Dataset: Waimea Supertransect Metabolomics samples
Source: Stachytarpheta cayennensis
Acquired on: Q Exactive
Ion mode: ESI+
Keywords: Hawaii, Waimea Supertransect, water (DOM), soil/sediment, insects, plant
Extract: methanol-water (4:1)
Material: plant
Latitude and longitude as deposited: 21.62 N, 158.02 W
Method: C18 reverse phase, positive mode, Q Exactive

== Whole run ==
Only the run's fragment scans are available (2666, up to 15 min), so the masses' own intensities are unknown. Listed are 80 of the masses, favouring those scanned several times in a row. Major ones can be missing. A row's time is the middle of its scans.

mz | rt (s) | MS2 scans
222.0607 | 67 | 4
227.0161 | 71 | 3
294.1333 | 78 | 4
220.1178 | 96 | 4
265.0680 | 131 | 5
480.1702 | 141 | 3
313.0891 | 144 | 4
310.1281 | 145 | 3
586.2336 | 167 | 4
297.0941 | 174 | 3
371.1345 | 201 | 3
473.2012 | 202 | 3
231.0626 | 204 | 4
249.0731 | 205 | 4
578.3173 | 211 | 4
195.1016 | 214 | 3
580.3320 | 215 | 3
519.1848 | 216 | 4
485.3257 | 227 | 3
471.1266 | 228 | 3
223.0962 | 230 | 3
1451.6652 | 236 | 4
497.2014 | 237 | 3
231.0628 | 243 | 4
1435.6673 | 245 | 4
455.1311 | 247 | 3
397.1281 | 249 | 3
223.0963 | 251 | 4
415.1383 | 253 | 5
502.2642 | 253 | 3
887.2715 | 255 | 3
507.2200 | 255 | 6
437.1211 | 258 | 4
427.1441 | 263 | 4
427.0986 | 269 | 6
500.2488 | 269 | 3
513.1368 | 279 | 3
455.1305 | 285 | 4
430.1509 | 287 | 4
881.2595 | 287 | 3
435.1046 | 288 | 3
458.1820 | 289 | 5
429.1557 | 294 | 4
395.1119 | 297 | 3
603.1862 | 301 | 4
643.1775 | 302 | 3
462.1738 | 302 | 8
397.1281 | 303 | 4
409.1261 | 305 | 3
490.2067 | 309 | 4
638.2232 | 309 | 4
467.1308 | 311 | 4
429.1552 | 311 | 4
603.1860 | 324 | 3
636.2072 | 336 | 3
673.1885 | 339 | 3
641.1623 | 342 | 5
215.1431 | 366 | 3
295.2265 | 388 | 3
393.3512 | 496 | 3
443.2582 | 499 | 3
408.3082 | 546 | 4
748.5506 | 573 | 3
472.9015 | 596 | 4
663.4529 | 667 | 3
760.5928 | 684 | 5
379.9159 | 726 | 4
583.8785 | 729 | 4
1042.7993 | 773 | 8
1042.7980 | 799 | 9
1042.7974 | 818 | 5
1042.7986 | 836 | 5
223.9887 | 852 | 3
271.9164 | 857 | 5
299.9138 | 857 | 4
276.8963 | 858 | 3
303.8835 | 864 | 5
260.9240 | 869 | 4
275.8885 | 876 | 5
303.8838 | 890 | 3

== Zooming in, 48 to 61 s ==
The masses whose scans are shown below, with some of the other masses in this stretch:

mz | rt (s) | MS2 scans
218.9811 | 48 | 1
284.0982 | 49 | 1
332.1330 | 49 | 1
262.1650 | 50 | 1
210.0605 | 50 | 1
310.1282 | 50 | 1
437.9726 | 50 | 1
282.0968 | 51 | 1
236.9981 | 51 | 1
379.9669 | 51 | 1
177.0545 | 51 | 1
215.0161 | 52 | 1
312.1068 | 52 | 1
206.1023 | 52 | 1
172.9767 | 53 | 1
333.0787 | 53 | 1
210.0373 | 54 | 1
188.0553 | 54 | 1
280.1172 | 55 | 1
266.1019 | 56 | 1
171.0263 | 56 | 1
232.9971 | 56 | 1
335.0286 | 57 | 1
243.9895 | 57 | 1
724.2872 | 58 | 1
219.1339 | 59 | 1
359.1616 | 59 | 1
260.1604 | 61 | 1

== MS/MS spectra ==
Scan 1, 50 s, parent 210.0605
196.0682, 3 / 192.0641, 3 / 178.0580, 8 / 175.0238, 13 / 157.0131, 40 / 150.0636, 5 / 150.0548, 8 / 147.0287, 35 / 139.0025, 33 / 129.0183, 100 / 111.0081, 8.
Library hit: Citric acid; C6H8O7; [M+NH4]+; O=C(O)CC(O)(CC(=O)O)C(=O)O. Belongs to Organic acids and derivatives / Carboxylic acids and derivatives.
Fragment ions: 175.0238 = C6H7O6+ loss of H2O + NH3; 157.0131 = C6H5O5+ loss of 2 H2O + NH3; 147.0287 = C5H7O5+ loss of CH5NO2; 129.0183 = C5H5O4+; 111.0081 = C5H3O3+

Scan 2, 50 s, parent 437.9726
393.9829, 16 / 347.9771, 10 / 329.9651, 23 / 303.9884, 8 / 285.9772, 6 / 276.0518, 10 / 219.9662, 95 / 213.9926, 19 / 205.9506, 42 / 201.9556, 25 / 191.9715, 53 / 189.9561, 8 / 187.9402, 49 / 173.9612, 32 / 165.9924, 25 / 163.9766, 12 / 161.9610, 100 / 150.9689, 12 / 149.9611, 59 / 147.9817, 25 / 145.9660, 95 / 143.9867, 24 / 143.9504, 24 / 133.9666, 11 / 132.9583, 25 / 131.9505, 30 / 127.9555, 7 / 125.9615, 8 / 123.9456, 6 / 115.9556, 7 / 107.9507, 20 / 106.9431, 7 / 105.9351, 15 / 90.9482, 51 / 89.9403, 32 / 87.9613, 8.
Likely inorganic or metal-containing ion.

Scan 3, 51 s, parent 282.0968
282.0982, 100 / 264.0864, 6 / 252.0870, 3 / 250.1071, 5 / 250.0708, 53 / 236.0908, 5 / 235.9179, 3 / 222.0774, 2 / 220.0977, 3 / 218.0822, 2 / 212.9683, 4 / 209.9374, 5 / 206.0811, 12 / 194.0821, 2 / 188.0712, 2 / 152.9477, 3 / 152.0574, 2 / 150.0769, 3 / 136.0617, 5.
Ion formula probably C13H16NO6+.
Fragment ions: 282.0982 = C13H16NO6+ precursor; 264.0864 = C13H14NO5+ loss of H2O; 252.0870 = C12H14NO5+ loss of CH2O; 250.0708 = C12H12NO5+ loss of CH4O; 220.0977 = C12H14NO3+ loss of CH2O3; 206.0811 = C11H12NO3+ loss of C2H4O3; 150.0769 = C5H12NO4+

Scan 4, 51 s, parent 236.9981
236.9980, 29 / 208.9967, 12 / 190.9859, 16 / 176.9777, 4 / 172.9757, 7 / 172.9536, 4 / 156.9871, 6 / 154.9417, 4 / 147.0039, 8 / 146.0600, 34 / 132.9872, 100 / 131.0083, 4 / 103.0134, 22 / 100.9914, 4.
Appears at about the same time as scan 1, and together they fit one molecule, C6H8O7, as [M+NH4]+ there and [M+2Na-H]+ here. Without that clue: Likely inorganic or metal-containing ion. A better scan would help confirm this.

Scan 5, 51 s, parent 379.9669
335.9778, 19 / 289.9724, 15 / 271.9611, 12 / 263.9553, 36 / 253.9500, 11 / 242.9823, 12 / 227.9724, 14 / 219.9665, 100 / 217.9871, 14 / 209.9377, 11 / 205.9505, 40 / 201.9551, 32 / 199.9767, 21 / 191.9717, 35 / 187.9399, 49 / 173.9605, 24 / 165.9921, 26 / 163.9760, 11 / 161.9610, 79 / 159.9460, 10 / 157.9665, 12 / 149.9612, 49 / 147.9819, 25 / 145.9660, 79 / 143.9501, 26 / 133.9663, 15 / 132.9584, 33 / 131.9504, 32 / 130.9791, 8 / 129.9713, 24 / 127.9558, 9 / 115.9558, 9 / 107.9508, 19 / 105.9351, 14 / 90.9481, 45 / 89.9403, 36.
Likely inorganic or metal-containing ion.

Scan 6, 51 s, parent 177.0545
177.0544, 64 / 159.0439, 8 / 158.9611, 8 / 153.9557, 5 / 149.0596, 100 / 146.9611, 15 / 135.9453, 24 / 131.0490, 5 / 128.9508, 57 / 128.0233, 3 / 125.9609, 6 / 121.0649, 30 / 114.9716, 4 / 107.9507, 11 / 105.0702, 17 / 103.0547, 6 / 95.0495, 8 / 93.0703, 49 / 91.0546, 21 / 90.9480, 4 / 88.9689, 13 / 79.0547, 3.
Ion formula probably C10H9O3+.
Fragment ions: 177.0544 = C10H9O3+ precursor; 159.0439 = C10H7O2+ loss of H2O; 149.0596 = C9H9O2+ loss of CO; 131.0490 = C9H7O+ loss of CH2O2; 121.0649 = C8H9O+ loss of C2O2; 105.0702 = C8H9+ loss of C2O3; 103.0547 = C8H7+ loss of C2H2O3; 95.0495 = C6H7O+ loss of C4H2O2; 93.0703 = C7H9+ loss of C3O3; 91.0546 = C7H7+ loss of C3H2O3

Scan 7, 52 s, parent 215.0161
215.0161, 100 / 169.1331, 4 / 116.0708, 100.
Elutes with scan 1, and together they fit one molecule, C6H8O7, as [M+NH4]+ there and [M+Na]+ here. That would make the ion C6H8NaO7+.

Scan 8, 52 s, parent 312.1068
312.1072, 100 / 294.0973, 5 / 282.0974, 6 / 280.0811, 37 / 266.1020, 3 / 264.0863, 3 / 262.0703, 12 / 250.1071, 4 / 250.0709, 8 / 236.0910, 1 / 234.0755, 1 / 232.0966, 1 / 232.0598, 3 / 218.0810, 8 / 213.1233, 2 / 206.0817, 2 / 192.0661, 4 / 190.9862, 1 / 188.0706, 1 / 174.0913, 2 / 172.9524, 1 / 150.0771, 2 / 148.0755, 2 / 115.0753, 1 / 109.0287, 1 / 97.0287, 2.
Ion formula probably C14H18NO7+.
Fragment ions: 312.1072 = C14H18NO7+ precursor; 294.0973 = C14H16NO6+ loss of H2O; 282.0974 = C13H16NO6+ loss of CH2O; 280.0811 = C13H14NO6+ loss of CH4O; 266.1020 = C13H16NO5+ loss of CH2O2; 264.0863 = C13H14NO5+ loss of CH4O2; 250.1071 = C13H16NO4+ loss of CH2O3; 250.0709 = C12H12NO5+ loss of C2H6O2; 232.0598 = C12H10NO4+; 218.0810 = C12H12NO3+ loss of C2H6O4; 206.0817 = C11H12NO3+; 192.0661 = C10H10NO3+; 174.0913 = C11H12NO+; 150.0771 = C5H12NO4+; 148.0755 = C9H10NO+; 97.0287 = C5H5O2+

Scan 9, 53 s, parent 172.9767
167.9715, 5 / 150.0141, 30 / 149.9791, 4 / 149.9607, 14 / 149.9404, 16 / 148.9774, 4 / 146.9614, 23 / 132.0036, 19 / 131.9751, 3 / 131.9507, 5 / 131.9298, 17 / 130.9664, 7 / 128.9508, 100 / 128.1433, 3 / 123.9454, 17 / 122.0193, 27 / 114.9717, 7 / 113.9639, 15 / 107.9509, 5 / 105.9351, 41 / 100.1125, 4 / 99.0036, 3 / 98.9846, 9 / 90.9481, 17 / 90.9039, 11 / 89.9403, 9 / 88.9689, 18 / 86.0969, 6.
Likely inorganic or metal-containing ion.

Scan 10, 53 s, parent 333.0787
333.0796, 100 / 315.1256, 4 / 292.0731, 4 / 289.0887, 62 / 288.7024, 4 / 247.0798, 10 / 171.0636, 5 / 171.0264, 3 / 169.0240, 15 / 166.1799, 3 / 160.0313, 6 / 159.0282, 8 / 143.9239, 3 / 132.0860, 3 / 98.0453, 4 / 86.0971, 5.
Ranked ion formulas (unconfirmed): C17H17O5S+ 0.23. Neutral losses: CO2 to 289.0887, C3H2O3 to 247.0798.

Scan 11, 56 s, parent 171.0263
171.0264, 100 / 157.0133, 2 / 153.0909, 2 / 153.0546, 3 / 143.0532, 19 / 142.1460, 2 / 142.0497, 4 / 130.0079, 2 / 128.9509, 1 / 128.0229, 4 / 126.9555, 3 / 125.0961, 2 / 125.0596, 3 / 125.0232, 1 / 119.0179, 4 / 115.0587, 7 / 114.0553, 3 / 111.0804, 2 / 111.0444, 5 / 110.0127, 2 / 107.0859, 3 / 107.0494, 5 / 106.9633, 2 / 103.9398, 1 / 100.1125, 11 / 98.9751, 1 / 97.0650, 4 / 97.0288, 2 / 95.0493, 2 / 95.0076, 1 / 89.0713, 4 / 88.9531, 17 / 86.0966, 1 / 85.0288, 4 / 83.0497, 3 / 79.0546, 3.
Ion formula probably C5H8NaO5+. The call may need more than this one scan.

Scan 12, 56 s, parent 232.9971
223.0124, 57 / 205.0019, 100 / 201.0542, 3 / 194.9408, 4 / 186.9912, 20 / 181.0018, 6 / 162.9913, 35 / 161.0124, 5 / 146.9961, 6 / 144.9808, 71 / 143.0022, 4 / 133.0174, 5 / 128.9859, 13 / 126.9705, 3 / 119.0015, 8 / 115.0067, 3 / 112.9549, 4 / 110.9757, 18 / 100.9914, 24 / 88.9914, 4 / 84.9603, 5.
Likely calcium adduct ion: CaC6H9O7+.

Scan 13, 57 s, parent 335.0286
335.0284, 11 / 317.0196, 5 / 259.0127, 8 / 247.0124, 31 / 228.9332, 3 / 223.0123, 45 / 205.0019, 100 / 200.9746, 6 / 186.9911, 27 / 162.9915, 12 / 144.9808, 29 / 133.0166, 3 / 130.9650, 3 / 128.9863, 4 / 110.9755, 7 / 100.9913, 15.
Likely metal adduct ion.

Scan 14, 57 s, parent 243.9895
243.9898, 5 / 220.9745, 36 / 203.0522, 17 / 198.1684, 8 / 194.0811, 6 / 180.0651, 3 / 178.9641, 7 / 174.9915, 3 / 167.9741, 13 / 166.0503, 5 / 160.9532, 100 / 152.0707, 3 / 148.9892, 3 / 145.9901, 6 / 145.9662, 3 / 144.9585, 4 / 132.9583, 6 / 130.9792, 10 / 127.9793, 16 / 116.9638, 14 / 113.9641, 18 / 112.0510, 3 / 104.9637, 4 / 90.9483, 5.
Likely inorganic or metal-containing ion.

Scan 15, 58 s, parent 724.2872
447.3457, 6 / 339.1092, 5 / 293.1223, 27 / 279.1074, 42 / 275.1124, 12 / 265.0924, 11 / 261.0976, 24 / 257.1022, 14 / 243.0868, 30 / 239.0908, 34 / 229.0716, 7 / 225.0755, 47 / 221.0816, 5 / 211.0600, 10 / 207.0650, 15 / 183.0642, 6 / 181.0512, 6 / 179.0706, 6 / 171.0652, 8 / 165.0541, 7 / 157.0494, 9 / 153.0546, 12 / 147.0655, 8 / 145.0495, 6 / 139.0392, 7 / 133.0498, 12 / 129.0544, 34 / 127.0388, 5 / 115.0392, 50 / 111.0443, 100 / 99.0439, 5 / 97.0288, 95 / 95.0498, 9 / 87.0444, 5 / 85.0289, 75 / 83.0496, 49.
[M+NH4]+ of C27H46O21; a weak lead is CC1OC(O)C(OC2OC(C)C(OC3OCC(O)C(OC4OCC(OC5OCC(O)C(O)C5O)C(O)C4O)C3O)C(O)C2O)C(O)C1O or something close to it. Class: Organooxygen compounds.
Fragment ions: 279.1074 = C11H19O8+; 275.1124 = C12H19O7+; 265.0924 = C10H17O8+; 261.0976 = C11H17O7+; 257.1022 = C12H17O6+; 243.0868 = C11H15O6+; 239.0908 = C12H15O5+; 229.0716 = C10H13O6+; 225.0755 = C11H13O5+; 221.0816 = C12H13O4+; 211.0600 = C10H11O5+; 207.0650 = C11H11O4+; 179.0706 = C10H11O3+; 171.0652 = C8H11O4+; 165.0541 = C9H9O3+; 157.0494 = C7H9O4+; 153.0546 = C8H9O3+; 147.0655 = C6H11O4+; 145.0495 = C6H9O4+; 139.0392 = C7H7O3+; 133.0498 = C5H9O4+; 129.0544 = C6H9O3+; 127.0388 = C6H7O3+; 115.0392 = C5H7O3+; 111.0443 = C6H7O2+; 99.0439 = C5H7O2+; 97.0288 = C5H5O2+; 95.0498 = C6H7O+; 87.0444 = C4H7O2+; 85.0289 = C4H5O2+; 83.0496 = C5H7O+

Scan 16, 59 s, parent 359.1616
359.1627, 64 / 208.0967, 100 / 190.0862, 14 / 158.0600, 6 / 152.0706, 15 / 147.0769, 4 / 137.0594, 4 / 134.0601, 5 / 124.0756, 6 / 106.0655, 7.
Small ions: 152.0706 C8H10NO2+, 124.0756 C7H10NO+, 106.0655 C7H8N+.

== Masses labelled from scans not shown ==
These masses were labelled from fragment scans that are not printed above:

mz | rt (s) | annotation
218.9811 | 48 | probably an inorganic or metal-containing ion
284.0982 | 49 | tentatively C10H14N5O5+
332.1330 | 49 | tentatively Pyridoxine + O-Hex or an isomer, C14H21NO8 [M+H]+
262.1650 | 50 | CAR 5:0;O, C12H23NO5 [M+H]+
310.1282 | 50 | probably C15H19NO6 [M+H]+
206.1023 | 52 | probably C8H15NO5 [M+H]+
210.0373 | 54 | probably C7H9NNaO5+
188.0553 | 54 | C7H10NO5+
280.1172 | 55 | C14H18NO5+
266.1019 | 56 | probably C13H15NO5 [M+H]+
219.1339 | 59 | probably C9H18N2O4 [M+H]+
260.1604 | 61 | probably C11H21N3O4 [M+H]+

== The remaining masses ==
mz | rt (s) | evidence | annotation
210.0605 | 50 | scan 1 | putatively Citric acid, C6H8O7 [M+NH4]+
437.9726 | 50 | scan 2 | probably an inorganic or metal-containing ion
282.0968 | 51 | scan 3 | tentatively C13H16NO6+
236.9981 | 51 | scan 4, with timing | probably [M+2Na-H]+ of the molecule that gives 210.0605 (putatively Citric acid)
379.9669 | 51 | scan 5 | probably an inorganic or metal-containing ion
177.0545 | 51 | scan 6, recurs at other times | tentatively C10H9O3+ (perhaps background, or a peak's tail)
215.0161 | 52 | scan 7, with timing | probably [M+Na]+ of the molecule that gives 210.0605 (putatively Citric acid)
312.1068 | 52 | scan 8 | tentatively C14H18NO7+
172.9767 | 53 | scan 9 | probably an inorganic or metal-containing ion
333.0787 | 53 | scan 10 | unknown
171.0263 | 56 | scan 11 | tentatively C5H8NaO5+
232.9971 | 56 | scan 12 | probably a calcium adduct ion
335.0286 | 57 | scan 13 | probably a metal adduct ion
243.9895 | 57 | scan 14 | probably an inorganic or metal-containing ion
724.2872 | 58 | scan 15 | tentatively CC1OC(O)C(OC2OC(C)C(OC3OCC(O)C(OC4OCC(OC5OCC(O)C(O)C5O)C(O)C4O)C3O)C(O)C2O)C(O)C1O or an isomer, C27H46O21 [M+NH4]+
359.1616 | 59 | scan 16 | unknown

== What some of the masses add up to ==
- At 50 s, 3 masses probably come from one molecule, putatively Citric acid (C6H8O7): 210.0605 [M+NH4]+, 215.0161 [M+Na]+ and 236.9981 [M+2Na-H]+.